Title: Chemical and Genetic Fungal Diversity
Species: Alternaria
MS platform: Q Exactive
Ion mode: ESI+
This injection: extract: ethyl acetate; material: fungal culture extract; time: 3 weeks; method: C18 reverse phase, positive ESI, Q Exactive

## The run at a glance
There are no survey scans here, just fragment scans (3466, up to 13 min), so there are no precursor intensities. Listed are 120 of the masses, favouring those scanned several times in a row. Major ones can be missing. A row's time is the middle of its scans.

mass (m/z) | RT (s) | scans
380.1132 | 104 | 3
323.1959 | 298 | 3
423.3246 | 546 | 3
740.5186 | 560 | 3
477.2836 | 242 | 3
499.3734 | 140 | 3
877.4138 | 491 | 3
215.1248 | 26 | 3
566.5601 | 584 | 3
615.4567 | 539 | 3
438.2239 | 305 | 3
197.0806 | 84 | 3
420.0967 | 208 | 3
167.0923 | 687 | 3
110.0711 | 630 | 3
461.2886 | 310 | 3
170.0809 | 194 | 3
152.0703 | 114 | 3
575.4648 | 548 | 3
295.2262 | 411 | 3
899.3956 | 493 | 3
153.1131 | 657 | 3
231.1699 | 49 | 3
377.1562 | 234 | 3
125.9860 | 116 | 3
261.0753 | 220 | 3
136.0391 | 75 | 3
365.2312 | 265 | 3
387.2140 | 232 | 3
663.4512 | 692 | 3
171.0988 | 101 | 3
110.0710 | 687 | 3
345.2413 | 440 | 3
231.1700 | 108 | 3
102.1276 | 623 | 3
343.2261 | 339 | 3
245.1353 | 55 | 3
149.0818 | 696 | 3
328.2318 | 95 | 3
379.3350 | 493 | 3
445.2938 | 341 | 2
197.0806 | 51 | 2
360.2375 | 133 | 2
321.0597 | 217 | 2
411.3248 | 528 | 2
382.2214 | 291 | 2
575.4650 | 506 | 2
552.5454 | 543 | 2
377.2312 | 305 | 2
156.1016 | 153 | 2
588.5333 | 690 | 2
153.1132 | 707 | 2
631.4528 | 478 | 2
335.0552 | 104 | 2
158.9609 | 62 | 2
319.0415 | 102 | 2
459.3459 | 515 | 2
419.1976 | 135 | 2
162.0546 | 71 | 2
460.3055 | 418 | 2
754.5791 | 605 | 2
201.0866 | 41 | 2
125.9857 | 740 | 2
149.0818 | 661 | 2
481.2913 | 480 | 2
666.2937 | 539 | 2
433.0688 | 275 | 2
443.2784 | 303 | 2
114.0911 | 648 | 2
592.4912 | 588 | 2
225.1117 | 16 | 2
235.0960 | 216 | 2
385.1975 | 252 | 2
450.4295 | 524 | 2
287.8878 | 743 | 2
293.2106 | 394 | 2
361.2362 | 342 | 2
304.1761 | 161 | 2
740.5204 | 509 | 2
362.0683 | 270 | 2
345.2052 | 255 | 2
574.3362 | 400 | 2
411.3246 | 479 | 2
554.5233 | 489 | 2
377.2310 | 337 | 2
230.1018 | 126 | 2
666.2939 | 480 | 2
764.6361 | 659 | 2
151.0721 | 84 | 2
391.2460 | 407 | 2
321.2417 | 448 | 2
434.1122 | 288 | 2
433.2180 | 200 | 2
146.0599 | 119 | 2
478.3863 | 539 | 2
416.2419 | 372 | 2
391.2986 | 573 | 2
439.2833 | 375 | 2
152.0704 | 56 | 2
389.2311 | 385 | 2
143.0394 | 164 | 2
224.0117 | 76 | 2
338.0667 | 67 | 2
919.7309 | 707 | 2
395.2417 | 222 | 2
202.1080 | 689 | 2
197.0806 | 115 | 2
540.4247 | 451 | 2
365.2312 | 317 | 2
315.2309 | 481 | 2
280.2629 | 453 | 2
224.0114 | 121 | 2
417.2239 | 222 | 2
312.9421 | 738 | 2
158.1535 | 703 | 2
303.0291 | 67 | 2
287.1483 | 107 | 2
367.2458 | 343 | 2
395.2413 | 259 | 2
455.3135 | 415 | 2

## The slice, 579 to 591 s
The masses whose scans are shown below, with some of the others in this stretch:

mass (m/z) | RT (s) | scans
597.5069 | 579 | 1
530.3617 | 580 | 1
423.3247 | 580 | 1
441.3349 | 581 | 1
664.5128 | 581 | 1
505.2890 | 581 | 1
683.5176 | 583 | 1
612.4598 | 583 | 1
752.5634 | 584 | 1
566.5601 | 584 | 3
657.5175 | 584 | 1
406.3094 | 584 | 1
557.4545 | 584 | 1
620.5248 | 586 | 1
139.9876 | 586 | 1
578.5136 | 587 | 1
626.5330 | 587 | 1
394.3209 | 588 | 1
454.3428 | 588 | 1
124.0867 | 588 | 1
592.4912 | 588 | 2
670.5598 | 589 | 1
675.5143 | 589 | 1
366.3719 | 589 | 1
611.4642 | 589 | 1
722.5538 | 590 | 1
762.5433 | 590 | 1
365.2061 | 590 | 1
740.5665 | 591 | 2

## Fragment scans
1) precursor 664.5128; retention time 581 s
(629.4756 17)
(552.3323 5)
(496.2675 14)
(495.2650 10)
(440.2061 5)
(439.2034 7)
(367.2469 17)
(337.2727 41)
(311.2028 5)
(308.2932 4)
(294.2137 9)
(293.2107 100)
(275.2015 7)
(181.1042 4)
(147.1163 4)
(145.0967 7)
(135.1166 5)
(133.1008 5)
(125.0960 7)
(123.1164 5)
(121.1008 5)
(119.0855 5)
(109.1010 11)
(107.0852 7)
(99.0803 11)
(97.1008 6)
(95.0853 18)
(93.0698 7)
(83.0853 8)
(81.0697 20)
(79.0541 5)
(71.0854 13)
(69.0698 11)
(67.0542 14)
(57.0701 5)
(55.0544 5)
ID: Likely formula C39H66O7 ([M+NH4]+, ion C39H70NO7+). A better scan would help confirm this.
Peak formulas, by exact mass: 629.4756 C39H65O6+ (loss of H2O + NH3); 367.2469 C21H35O5+; 337.2727 C21H37O3+; 308.2932 C20H38NO+; 293.2107 C18H29O3+; 147.1163 C11H15+; 135.1166 C10H15+; 133.1008 C10H13+; 125.0960 C8H13O+; 123.1164 C9H15+; 119.0855 C9H11+; 109.1010 C8H13+; 107.0852 C8H11+; 99.0803 C6H11O+; 97.1008 C7H13+; 95.0853 C7H11+; 93.0698 C7H9+; 83.0853 C6H11+; 81.0697 C6H9+; 79.0541 C6H7+; 71.0854 C5H11+; 69.0698 C5H9+; 67.0542 C5H7+; 57.0701 C4H9+; 55.0544 C4H7+

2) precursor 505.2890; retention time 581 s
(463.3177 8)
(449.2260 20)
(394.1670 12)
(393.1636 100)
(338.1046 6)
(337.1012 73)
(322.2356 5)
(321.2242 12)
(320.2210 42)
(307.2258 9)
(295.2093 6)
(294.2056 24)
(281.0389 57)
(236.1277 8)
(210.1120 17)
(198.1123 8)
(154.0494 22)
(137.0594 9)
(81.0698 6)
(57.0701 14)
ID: Mass differences fit C4H8 to 449.2260. Low-mass fragments fit 154.0494 C7H8NO3+, 137.0594 C8H9O2+, 81.0698 C6H9+, 57.0701 C4H9+. No formula scored well. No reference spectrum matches.

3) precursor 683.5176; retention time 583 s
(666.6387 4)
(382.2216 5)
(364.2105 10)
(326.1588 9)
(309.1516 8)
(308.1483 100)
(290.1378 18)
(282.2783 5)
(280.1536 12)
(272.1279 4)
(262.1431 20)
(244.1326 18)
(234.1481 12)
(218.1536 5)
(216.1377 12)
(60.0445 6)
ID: Best ion formula, uncertain: C38H71N2O8+.
Peak formulas, by exact mass: 382.2216 C20H32NO6+; 364.2105 C20H30NO5+; 326.1588 C16H24NO6+; 308.1483 C16H22NO5+; 290.1378 C16H20NO4+; 282.2783 C18H36NO+; 280.1536 C15H22NO4+; 272.1279 C16H18NO3+; 262.1431 C15H20NO3+; 244.1326 C15H18NO2+; 234.1481 C14H20NO2+; 218.1536 C14H20NO+; 216.1377 C14H18NO+; 60.0445 C2H6NO+

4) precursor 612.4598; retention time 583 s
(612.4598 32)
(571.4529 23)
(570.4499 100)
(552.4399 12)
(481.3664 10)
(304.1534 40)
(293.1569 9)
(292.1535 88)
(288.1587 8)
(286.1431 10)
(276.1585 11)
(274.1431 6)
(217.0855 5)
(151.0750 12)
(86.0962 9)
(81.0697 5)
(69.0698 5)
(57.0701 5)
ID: Mass differences fit C2H2O to 570.4499, C2H4O2 to 552.4399. Low-mass fragments fit 151.0750 C9H11O2+, 86.0962 C5H12N+. Candidate ion formulas, none certain: C38H62NO5+ 0.38. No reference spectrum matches.

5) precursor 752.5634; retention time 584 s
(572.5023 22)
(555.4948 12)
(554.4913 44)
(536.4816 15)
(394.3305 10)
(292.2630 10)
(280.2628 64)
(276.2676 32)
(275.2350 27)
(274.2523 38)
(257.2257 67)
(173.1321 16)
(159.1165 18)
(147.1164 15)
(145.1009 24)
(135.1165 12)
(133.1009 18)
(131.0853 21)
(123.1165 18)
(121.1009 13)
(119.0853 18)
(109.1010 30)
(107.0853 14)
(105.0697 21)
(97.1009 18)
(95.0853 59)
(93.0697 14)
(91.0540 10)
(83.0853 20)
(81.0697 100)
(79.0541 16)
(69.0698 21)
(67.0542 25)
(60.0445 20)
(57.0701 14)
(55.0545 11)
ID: Probably HexCer 37:4;O3, C43H77NO9, as [M+H]+.
Peak formulas, by exact mass: 572.5023 C37H66NO3+; 554.4913 C37H64NO2+; 394.3305 C24H44NO3+; 292.2630 C19H34NO+; 280.2628 C18H34NO+; 276.2676 C19H34N+; 274.2523 C19H32N+; 257.2257 C19H29+; 173.1321 C13H17+; 159.1165 C12H15+; 147.1164 C11H15+; 145.1009 C11H13+; 135.1165 C10H15+; 133.1009 C10H13+; 131.0853 C10H11+; 123.1165 C9H15+; 119.0853 C9H11+; 109.1010 C8H13+; 107.0853 C8H11+; 105.0697 C8H9+; 97.1009 C7H13+; 95.0853 C7H11+; 93.0697 C7H9+; 91.0540 C7H7+; 83.0853 C6H11+; 81.0697 C6H9+; 79.0541 C6H7+; 69.0698 C5H9+; 67.0542 C5H7+; 60.0445 C2H6NO+; 57.0701 C4H9+; 55.0545 C4H7+

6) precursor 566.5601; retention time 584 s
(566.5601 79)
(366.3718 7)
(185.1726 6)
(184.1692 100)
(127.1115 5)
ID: Likely formula C35H71N3O2 ([M+H]+, ion C35H72N3O2+).
Ranked candidates for C35H71N3O2 [M+H]+: CCCCCCCCCCCCCCCCCCCC(=O)NCCCCNCCCNC(=O)CCCCCCC (in silico) 0.14; other 0.86
Peak formulas, by exact mass: 566.5601 precursor; 366.3718 C24H48NO+; 184.1692 C11H22NO+; 127.1115 C8H15O+

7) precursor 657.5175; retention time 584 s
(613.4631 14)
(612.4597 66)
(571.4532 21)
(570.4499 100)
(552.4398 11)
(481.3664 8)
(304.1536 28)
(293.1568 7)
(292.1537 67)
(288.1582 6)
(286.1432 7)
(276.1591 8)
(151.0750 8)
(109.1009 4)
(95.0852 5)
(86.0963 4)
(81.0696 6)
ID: Mass differences fit C2H7N to 612.4597. Low-mass fragments fit 151.0750 C9H11O2+, 95.0852 C7H11+, 81.0696 C6H9+. Candidate ion formulas, none certain: C40H69N2O5+ 0.18. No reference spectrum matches.

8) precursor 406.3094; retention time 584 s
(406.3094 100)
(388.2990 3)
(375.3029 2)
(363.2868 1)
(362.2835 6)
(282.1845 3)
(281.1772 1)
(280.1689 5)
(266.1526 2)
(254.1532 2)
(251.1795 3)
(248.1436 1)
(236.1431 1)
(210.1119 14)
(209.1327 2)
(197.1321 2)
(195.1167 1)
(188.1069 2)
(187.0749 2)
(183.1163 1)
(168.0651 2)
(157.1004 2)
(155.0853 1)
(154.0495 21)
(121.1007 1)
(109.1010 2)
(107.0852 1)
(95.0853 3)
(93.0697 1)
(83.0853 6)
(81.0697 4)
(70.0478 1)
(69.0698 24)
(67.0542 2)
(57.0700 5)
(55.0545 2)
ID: Best ion formula, uncertain: C28H40NO+. This ion alone may not settle the call.
Peak formulas, by exact mass: 406.3094 precursor; 388.2990 C28H38N+ (loss of H2O); 362.2835 C26H36N+ (loss of C2H4O); 282.1845 C19H24NO+; 280.1689 C19H22NO+; 266.1526 C18H20NO+; 254.1532 C17H20NO+; 251.1795 C19H23+; 248.1436 C18H18N+; 236.1431 C17H18N+; 209.1327 C16H17+; 197.1321 C15H17+; 195.1167 C15H15+; 188.1069 C12H14NO+; 183.1163 C14H15+; 157.1004 C12H13+; 155.0853 C12H11+; 109.1010 C8H13+; 107.0852 C8H11+; 95.0853 C7H11+; 93.0697 C7H9+; 83.0853 C6H11+; 81.0697 C6H9+; 69.0698 C5H9+; 67.0542 C5H7+; 57.0700 C4H9+; 55.0545 C4H7+

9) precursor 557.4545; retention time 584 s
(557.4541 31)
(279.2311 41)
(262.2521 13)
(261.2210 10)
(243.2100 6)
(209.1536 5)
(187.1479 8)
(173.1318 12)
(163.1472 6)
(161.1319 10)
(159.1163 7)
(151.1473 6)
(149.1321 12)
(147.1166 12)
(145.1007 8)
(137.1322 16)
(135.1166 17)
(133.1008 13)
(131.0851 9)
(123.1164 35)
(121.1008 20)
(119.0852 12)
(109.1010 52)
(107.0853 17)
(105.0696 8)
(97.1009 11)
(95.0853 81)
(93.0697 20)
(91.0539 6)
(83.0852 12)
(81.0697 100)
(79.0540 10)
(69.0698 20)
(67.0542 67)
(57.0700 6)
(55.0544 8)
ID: The ion is C36H61O4+.
Peak formulas, by exact mass: 557.4541 precursor; 279.2311 C18H31O2+; 261.2210 C18H29O+; 243.2100 C18H27+; 209.1536 C13H21O2+; 187.1479 C14H19+; 173.1318 C13H17+; 163.1472 C12H19+; 161.1319 C12H17+; 159.1163 C12H15+; 151.1473 C11H19+; 149.1321 C11H17+; 147.1166 C11H15+; 145.1007 C11H13+; 137.1322 C10H17+; 135.1166 C10H15+; 133.1008 C10H13+; 131.0851 C10H11+; 123.1164 C9H15+; 119.0852 C9H11+; 109.1010 C8H13+; 107.0853 C8H11+; 105.0696 C8H9+; 97.1009 C7H13+; 95.0853 C7H11+; 93.0697 C7H9+; 91.0539 C7H7+; 83.0852 C6H11+; 81.0697 C6H9+; 79.0540 C6H7+; 69.0698 C5H9+; 67.0542 C5H7+; 57.0700 C4H9+; 55.0544 C4H7+

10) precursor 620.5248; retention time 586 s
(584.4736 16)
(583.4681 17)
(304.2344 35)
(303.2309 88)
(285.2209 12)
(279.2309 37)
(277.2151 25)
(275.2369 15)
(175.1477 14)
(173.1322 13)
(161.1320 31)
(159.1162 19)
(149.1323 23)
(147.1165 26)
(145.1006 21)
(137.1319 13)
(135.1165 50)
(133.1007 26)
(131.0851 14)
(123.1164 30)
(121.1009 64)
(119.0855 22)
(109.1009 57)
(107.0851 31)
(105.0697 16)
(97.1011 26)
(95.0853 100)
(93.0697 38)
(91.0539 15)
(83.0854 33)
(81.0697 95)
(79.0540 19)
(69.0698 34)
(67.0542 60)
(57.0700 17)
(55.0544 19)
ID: Best ion formula, uncertain: C38H70NO5+.
Peak formulas, by exact mass: 303.2309 C20H31O2+; 285.2209 C20H29O+; 279.2309 C18H31O2+; 277.2151 C18H29O2+; 275.2369 C19H31O+; 175.1477 C13H19+; 173.1322 C13H17+; 161.1320 C12H17+; 159.1162 C12H15+; 149.1323 C11H17+; 147.1165 C11H15+; 145.1006 C11H13+; 137.1319 C10H17+; 135.1165 C10H15+; 133.1007 C10H13+; 131.0851 C10H11+; 123.1164 C9H15+; 119.0855 C9H11+; 109.1009 C8H13+; 107.0851 C8H11+; 105.0697 C8H9+; 97.1011 C7H13+; 95.0853 C7H11+; 93.0697 C7H9+; 91.0539 C7H7+; 83.0854 C6H11+; 81.0697 C6H9+; 79.0540 C6H7+; 69.0698 C5H9+; 67.0542 C5H7+; 57.0700 C4H9+; 55.0544 C4H7+

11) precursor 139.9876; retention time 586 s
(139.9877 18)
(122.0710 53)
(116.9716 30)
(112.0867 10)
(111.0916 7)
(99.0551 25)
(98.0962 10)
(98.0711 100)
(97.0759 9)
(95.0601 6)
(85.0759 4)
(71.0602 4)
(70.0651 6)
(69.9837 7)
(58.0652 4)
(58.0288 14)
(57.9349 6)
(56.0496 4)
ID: No formula scored well. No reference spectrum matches.

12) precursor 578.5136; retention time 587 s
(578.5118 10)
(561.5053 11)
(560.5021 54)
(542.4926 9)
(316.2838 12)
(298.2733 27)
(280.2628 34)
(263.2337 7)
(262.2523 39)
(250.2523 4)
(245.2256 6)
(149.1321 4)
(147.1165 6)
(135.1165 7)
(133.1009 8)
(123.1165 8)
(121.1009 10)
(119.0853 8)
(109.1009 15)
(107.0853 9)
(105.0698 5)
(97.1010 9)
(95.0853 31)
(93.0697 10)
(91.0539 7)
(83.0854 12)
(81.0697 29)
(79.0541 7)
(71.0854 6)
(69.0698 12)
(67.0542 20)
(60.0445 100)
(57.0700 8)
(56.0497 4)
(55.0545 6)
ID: Best ion formula, uncertain: C36H68NO4+.
Peak formulas, by exact mass: 578.5118 precursor; 560.5021 C36H66NO3+ (loss of H2O); 542.4926 C36H64NO2+ (loss of 2 H2O); 316.2838 C18H38NO3+; 298.2733 C18H36NO2+; 280.2628 C18H34NO+; 262.2523 C18H32N+; 250.2523 C17H32N+; 245.2256 C18H29+; 149.1321 C11H17+; 147.1165 C11H15+; 135.1165 C10H15+; 133.1009 C10H13+; 123.1165 C9H15+; 119.0853 C9H11+; 109.1009 C8H13+; 107.0853 C8H11+; 105.0698 C8H9+; 97.1010 C7H13+; 95.0853 C7H11+; 93.0697 C7H9+; 91.0539 C7H7+; 83.0854 C6H11+; 81.0697 C6H9+; 79.0541 C6H7+; 71.0854 C5H11+; 69.0698 C5H9+; 67.0542 C5H7+; 60.0445 C2H6NO+; 57.0700 C4H9+; 56.0497 C3H6N+; 55.0545 C4H7+

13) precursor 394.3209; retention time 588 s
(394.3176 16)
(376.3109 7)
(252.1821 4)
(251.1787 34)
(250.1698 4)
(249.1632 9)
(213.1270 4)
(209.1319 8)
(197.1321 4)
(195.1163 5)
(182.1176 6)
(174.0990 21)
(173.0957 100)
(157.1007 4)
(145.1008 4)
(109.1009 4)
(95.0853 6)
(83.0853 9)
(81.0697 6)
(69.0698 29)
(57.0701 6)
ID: Low-mass fragments fit 95.0853 C7H11+, 83.0853 C6H11+, 81.0697 C6H9+, 69.0698 C5H9+, 57.0701 C4H9+. No formula scored well. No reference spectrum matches.

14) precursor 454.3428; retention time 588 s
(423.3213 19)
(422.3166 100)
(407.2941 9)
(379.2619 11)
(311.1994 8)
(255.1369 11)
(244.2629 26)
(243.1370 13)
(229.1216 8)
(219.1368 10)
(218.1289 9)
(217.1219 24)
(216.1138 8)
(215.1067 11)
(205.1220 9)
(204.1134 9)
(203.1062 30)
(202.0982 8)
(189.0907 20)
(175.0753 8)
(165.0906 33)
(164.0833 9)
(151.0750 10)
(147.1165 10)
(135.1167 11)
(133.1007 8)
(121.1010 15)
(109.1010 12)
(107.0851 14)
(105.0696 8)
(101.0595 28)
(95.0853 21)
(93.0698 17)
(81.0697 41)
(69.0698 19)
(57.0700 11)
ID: Mass differences fit CH4O to 422.3166. Low-mass fragments fit 165.0906 C10H13O2+, 151.0750 C9H11O2+, 147.1165 C11H15+, 135.1167 C10H15+, 133.1007 C10H13+, 109.1010 C8H13+, 107.0851 C8H11+, 105.0696 C8H9+, 101.0595 C5H9O2+, 95.0853 C7H11+, 93.0698 C7H9+, 81.0697 C6H9+, 69.0698 C5H9+, 57.0700 C4H9+. Candidate ion formulas, none certain: C26H49NO3P+ 0.08. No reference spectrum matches.

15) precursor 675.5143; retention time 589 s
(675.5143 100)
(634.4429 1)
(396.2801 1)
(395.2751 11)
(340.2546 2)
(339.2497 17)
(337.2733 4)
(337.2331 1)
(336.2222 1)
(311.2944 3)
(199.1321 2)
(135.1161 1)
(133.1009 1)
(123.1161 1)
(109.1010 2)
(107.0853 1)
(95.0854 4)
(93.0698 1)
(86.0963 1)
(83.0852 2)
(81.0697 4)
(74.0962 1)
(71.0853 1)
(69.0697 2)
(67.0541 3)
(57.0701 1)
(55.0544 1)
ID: Best ion formula, uncertain: C39H72NaO7+.
Peak formulas, by exact mass: 675.5143 precursor; 395.2751 C21H40NaO5+; 339.2497 C18H36NaO4+; 337.2733 C21H37O3+; 311.2944 C20H39O2+; 199.1321 C11H19O3+; 135.1161 C10H15+; 133.1009 C10H13+; 123.1161 C9H15+; 109.1010 C8H13+; 107.0853 C8H11+; 95.0854 C7H11+; 93.0698 C7H9+; 83.0852 C6H11+; 81.0697 C6H9+; 71.0853 C5H11+; 69.0697 C5H9+; 67.0541 C5H7+; 57.0701 C4H9+; 55.0544 C4H7+

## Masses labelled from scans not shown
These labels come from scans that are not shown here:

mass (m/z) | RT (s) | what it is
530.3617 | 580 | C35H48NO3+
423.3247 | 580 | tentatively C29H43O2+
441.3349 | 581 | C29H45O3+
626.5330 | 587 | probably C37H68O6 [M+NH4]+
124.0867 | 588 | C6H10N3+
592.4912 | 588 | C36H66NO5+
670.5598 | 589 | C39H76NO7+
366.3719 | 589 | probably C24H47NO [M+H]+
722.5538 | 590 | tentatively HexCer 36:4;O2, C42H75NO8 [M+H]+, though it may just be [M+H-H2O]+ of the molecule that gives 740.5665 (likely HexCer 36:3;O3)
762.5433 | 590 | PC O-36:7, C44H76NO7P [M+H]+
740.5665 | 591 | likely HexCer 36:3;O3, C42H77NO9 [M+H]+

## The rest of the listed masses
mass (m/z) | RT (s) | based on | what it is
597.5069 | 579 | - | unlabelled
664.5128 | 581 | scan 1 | probably C39H66O7 [M+NH4]+
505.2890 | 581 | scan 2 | unlabelled
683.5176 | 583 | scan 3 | tentatively C38H71N2O8+
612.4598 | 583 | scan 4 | unlabelled
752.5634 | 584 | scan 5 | likely HexCer 37:4;O3, C43H77NO9 [M+H]+
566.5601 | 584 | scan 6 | probably C35H71N3O2 [M+H]+
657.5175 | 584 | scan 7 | unlabelled
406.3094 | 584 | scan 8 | tentatively C28H40NO+
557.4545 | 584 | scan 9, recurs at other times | C36H61O4+ (perhaps background, or a peak's tail)
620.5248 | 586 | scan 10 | tentatively C38H70NO5+
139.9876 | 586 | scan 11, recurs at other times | unlabelled (perhaps background, or a peak's tail)
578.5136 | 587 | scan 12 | tentatively C36H68NO4+
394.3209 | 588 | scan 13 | unlabelled
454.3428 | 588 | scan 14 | unlabelled
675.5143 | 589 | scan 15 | tentatively C39H72NaO7+
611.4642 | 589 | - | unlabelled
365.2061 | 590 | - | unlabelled